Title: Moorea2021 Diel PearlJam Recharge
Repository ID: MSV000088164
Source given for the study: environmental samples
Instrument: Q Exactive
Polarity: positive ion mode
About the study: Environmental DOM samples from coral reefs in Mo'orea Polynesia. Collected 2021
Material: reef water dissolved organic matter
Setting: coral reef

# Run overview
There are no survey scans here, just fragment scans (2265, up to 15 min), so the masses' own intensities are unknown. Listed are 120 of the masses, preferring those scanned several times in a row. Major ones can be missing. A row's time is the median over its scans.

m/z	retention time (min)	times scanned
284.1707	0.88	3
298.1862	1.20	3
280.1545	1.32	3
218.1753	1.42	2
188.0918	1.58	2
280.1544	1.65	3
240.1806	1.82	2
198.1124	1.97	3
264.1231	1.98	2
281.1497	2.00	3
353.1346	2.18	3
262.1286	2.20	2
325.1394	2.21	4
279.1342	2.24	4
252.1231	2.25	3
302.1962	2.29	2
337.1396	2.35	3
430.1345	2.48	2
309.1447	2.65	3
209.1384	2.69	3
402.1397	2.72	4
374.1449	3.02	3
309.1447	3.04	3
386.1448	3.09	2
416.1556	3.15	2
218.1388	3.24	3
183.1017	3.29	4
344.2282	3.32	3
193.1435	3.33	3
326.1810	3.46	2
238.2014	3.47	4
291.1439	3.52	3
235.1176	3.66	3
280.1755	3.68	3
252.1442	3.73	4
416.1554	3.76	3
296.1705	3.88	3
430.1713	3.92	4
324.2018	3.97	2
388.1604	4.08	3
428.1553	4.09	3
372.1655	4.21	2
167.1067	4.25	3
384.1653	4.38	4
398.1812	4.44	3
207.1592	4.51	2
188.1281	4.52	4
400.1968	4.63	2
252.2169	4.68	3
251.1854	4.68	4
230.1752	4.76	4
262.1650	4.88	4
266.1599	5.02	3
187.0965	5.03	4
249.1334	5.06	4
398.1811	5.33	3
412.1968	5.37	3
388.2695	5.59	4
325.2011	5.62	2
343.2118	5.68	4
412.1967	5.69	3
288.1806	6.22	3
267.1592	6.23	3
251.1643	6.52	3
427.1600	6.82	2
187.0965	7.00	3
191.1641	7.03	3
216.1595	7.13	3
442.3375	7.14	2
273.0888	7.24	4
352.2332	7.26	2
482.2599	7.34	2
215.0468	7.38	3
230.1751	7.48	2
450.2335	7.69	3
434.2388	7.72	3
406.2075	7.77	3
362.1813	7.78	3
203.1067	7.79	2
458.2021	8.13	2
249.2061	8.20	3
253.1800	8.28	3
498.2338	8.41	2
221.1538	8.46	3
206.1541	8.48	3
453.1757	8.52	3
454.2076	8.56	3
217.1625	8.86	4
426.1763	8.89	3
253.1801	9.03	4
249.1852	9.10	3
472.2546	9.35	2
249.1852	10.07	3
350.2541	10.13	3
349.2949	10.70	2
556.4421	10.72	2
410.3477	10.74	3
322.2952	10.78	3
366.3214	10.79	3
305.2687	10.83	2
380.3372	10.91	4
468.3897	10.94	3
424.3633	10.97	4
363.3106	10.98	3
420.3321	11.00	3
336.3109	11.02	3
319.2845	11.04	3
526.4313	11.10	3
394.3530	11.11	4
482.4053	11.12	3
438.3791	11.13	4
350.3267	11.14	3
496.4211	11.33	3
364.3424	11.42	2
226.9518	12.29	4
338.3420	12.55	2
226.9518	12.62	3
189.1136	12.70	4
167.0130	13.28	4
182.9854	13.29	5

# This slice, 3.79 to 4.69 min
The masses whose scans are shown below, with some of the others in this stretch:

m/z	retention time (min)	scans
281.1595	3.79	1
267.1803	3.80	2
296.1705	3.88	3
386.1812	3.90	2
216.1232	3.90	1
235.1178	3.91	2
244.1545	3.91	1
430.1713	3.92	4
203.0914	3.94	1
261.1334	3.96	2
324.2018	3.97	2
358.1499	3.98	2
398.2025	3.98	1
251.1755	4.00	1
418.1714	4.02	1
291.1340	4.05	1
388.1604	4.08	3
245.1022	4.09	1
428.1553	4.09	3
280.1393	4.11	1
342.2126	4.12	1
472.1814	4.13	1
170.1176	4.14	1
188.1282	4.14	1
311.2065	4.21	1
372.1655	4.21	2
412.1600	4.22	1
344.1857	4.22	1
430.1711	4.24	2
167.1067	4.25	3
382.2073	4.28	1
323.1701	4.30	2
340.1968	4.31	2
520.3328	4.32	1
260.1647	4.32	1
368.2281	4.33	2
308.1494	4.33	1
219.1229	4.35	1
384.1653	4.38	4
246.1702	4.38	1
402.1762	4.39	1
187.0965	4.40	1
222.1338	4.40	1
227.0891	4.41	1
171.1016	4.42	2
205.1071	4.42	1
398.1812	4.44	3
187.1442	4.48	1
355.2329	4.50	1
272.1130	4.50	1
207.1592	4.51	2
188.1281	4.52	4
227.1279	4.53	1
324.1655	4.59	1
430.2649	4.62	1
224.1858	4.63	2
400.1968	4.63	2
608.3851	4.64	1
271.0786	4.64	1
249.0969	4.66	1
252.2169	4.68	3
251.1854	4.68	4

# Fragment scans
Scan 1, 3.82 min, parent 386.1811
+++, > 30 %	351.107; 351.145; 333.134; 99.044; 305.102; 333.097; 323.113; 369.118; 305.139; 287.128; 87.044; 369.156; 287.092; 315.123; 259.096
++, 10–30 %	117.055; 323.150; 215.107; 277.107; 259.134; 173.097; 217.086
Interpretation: Neutral losses: H2O + NH3 to 351.145. Likely formula C18H24O8 ([M+NH4]+, ion C18H28NO8+).

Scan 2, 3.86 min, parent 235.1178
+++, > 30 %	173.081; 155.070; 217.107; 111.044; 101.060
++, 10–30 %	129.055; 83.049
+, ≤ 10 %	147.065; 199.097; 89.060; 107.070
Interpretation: Neutral losses: H2O to 217.107. Assigned ions: 217.107 C10H17O5+, 173.081 C8H13O4+, 155.070 C8H11O3+. [M+H]+ of C10H18O6; best candidate, uncertain: 6-[2-(2-hydroxyethoxy)ethoxy]-6-oxohexanoic acid, O=C(O)CCCCC(=O)OCCOCCO. Class: Hydroxy acids and derivatives.
Chance of each structure for C10H18O6 [M+H]+: 6-[2-(2-hydroxyethoxy)ethoxy]-6-oxohexanoic acid, O=C(O)CCCCC(=O)OCCOCCO (53%); bis(2-hydroxyethyl) hexanedioate, O=C(CCCCC(=O)OCCO)OCCO (18%); not listed (29%)

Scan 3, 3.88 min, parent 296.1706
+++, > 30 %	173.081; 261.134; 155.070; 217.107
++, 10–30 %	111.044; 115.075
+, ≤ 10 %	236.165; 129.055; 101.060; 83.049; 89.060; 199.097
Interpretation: Neutral losses: H2O + NH3 to 261.134. The ion is C12H26NO7+.

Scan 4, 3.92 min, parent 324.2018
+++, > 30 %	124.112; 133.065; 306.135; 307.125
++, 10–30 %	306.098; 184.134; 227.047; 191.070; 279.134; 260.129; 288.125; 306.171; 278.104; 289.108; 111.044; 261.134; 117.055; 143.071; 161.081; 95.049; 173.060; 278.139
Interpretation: The ion is C14H30NO7+. A better scan would help confirm this.

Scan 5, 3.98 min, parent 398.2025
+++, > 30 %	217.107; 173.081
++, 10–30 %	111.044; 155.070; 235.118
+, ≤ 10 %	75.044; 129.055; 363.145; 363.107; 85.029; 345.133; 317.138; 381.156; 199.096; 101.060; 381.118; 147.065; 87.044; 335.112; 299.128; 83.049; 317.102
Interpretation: Tentative composition C16H32NO10+.

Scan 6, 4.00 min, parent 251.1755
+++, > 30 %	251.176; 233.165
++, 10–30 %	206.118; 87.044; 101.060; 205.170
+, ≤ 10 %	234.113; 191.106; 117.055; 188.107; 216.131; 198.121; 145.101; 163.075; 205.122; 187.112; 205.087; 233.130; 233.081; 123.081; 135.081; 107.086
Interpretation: Peaks explained: 233.165 C14H21N2O+, 206.118 C12H16NO2+, 101.060 C5H9O2+, 87.044 C4H7O2+. The ion is C14H23N2O2+.

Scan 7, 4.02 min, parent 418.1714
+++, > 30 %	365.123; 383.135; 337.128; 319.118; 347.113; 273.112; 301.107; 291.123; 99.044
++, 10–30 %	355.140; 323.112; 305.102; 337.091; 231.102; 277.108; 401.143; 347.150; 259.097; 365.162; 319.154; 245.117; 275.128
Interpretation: Likely formula C18H24O10 ([M+NH4]+, ion C18H28NO10+).

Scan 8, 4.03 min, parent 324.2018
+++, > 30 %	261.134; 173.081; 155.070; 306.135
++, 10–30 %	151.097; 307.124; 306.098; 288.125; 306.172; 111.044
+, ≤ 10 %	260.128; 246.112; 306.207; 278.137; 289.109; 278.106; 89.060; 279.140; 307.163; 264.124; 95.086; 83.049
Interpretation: Likely formula C14H26O7 ([M+NH4]+, ion C14H30NO7+).

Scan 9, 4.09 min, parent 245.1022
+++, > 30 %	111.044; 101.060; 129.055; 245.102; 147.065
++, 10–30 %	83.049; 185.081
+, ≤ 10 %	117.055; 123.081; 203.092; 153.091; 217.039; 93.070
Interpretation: The ion is C11H17O6+.

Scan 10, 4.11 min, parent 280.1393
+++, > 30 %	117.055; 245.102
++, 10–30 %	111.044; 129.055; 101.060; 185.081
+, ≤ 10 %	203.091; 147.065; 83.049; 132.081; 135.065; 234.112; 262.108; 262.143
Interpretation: Assigned ions: 245.102 C11H17O6+, 117.055 C5H9O3+, 111.044 C6H7O2+. The ion is C11H22NO7+.

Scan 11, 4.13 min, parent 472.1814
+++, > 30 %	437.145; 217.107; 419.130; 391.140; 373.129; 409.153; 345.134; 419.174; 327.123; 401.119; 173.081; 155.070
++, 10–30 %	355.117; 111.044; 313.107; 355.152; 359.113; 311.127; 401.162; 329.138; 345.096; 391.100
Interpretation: Assigned ions: 437.145 C21H25O10+, 391.140 C20H23O8+, 373.129 C20H21O7+, 345.134 C19H21O6+, 327.123 C19H19O5+, 217.107 C10H17O5+. Likely formula C21H26O11 ([M+NH4]+, ion C21H30NO11+).

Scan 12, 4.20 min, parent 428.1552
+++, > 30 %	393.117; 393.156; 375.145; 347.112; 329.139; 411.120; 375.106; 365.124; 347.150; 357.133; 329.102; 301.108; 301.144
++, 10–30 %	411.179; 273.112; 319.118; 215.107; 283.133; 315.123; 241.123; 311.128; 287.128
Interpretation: Likely formula C19H22O10 ([M+NH4]+, ion C19H26NO10+).

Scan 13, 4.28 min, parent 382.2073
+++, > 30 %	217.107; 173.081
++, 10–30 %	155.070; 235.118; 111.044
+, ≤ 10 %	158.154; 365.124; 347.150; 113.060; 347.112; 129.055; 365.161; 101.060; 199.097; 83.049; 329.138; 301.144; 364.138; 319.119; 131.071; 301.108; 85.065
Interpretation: Tentative composition C16H32NO9+.

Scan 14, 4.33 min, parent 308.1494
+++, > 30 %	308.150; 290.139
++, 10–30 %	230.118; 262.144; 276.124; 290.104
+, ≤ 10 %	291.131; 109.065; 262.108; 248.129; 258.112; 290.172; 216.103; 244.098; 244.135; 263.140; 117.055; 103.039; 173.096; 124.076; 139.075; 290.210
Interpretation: Likely formula C16H21NO5 ([M+H]+, ion C16H22NO5+).

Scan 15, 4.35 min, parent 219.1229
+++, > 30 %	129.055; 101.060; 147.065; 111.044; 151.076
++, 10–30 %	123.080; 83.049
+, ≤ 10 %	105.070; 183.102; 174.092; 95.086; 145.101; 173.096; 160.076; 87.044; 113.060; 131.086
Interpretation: Assigned product ions: 151.076 C9H11O2+, 147.065 C6H11O4+, 129.055 C6H9O3+, 123.080 C8H11O+, 111.044 C6H7O2+, 101.060 C5H9O2+. Likely formula C10H18O5 ([M+H]+, ion C10H19O5+).

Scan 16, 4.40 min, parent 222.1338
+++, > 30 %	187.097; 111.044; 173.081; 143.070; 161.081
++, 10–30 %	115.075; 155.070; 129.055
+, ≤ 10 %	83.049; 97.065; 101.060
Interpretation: Fragments: 187.097 C9H15O4+, 173.081 C8H13O4+, 111.044 C6H7O2+. The ion is C9H20NO5+.

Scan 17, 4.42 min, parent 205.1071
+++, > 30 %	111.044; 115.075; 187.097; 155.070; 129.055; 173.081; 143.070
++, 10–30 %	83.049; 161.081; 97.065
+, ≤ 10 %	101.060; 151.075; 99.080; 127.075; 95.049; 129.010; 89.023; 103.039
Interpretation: Fragments: 187.097 C9H15O4+, 155.070 C8H11O3+, 115.075 C6H11O2+, 111.044 C6H7O2+. The ion is C9H17O5+.

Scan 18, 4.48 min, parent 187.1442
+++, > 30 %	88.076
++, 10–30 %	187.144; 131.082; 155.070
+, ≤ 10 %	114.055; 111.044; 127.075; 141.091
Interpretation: Likely formula C9H18N2O2 ([M+H]+, ion C9H19N2O2+).
Chance of each structure for C9H18N2O2 [M+H]+: N-tert-butylmorpholine-4-carboxamide, CC(C)(C)NC(=O)N1CCOCC1 (34%); not listed (66%)

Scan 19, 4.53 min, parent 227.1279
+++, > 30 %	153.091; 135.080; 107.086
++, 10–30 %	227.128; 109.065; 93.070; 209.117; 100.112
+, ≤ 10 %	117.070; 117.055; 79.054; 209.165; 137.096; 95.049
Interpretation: Fragments: 209.117 C12H17O3+, 153.091 C9H13O2+, 135.080 C9H11O+, 109.065 C7H9O+, 107.086 C8H11+, 93.070 C7H9+. Likely formula C12H18O4 ([M+H]+, ion C12H19O4+).

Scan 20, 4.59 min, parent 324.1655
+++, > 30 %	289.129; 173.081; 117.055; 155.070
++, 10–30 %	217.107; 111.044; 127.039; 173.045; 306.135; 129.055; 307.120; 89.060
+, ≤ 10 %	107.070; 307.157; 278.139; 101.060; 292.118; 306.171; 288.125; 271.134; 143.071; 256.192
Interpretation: Neutral losses: H2O + NH3 to 289.129. [M+NH4]+ of C13H22O8; a weak lead is 6-[2-[2-(2-carboxyethoxy)ethoxy]ethoxy]-6-oxohexanoic acid, O=C(O)CCCCC(=O)OCCOCCOCCC(=O)O or something close to it.

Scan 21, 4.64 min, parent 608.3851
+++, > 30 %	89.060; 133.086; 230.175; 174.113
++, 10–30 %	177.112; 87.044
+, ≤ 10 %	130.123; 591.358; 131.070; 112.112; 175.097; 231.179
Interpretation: The ion is C26H58NO14+.

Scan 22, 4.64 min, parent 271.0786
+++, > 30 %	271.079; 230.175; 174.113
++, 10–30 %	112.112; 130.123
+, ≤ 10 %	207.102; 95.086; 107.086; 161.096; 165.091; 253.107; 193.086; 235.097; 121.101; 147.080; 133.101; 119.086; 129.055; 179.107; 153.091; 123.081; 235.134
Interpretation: The ion is C10H16NaO7+. This ion alone may not settle the call. Some main peaks are unassigned, so the spectrum may be mixed.

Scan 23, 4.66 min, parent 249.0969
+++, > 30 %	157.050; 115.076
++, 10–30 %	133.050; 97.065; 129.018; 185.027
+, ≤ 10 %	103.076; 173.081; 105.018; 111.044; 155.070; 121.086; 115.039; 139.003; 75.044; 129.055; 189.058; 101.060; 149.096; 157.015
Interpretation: Likely formula C10H16O7 ([M+H]+, ion C10H17O7+). Class: Carboxylic acids and derivatives.
Chance of each structure for C10H16O7 [M+H]+: 5-ethoxy-3-ethoxycarbonyl-3-hydroxy-5-oxopentanoic acid, CCOC(=O)CC(O)(CC(=O)O)C(=O)OCC (18%); CCOC(=O)CC(O)(CC(=O)OCC)C(=O)O (16%); not listed (66%)

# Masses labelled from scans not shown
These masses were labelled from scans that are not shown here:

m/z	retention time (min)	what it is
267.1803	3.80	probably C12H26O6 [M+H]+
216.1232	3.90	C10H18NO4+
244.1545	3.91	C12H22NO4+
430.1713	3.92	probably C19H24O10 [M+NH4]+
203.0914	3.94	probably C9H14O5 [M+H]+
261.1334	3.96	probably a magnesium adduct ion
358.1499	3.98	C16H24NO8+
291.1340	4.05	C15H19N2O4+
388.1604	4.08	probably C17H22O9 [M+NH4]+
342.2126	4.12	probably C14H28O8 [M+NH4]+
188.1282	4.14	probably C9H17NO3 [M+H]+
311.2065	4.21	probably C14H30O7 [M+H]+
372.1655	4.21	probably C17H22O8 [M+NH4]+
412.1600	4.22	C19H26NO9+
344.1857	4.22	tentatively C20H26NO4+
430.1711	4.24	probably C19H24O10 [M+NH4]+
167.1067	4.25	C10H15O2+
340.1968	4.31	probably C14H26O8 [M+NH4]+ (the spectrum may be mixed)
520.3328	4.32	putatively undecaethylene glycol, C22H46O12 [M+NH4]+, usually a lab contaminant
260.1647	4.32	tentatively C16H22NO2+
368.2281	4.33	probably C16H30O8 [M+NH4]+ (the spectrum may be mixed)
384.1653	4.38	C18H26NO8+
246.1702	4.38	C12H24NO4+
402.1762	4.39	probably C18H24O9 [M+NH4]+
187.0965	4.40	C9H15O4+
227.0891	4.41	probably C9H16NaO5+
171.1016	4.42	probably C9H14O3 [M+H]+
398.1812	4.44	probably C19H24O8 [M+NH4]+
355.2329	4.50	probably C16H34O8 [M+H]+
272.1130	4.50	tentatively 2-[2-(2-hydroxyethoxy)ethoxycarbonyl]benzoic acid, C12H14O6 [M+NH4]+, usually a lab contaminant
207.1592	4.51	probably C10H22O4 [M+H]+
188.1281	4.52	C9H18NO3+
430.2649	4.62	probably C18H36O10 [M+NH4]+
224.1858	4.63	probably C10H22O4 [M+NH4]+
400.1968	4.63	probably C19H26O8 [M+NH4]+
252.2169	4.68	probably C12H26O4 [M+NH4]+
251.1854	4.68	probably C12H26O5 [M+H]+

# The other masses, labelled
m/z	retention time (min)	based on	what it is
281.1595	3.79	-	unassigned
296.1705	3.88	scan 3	C12H26NO7+
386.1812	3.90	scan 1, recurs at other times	probably C18H24O8 [M+NH4]+ (perhaps background, or a peak's tail)
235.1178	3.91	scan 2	tentatively 6-[2-(2-hydroxyethoxy)ethoxy]-6-oxohexanoic acid, C10H18O6 [M+H]+, usually a lab contaminant
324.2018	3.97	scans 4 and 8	probably C14H26O7 [M+NH4]+
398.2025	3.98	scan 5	tentatively C16H32NO10+
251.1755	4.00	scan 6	C14H23N2O2+
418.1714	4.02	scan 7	probably C18H24O10 [M+NH4]+
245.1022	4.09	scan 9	C11H17O6+
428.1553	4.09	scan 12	probably C19H22O10 [M+NH4]+
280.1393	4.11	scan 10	C11H22NO7+
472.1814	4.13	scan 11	probably C21H26O11 [M+NH4]+
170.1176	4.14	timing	probably [M+H-H2O]+ of the molecule that gives 188.1282 (C9H17NO3)
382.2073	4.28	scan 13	tentatively C16H32NO9+
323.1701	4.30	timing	probably [M+H]+ of the molecule that gives 340.1968 (C14H26O8)
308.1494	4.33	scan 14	probably C16H21NO5 [M+H]+
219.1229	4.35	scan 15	probably C10H18O5 [M+H]+
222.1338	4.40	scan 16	C9H20NO5+
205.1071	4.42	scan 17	C9H17O5+
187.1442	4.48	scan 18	probably C9H18N2O2 [M+H]+
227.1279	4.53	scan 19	probably C12H18O4 [M+H]+
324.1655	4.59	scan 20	tentatively 6-[2-[2-(2-carboxyethoxy)ethoxy]ethoxy]-6-oxohexanoic acid or an isomer, C13H22O8 [M+NH4]+
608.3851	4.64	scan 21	C26H58NO14+
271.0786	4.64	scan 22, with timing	probably [M+Na]+ of the molecule that gives 249.0969 (C10H16O7)
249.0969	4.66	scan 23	probably C10H16O7 [M+H]+

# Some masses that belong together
- At 4.14 min, 2 masses probably come from one molecule, C9H17NO3: 188.1282 [M+H]+ and 170.1176 [M+H-H2O]+.
- At 4.31 min, 2 masses probably come from one molecule, C14H26O8: 340.1968 [M+NH4]+ and 323.1701 [M+H]+.
- At 4.66 min, 2 masses probably come from one molecule, C10H16O7: 249.0969 [M+H]+ and 271.0786 [M+Na]+.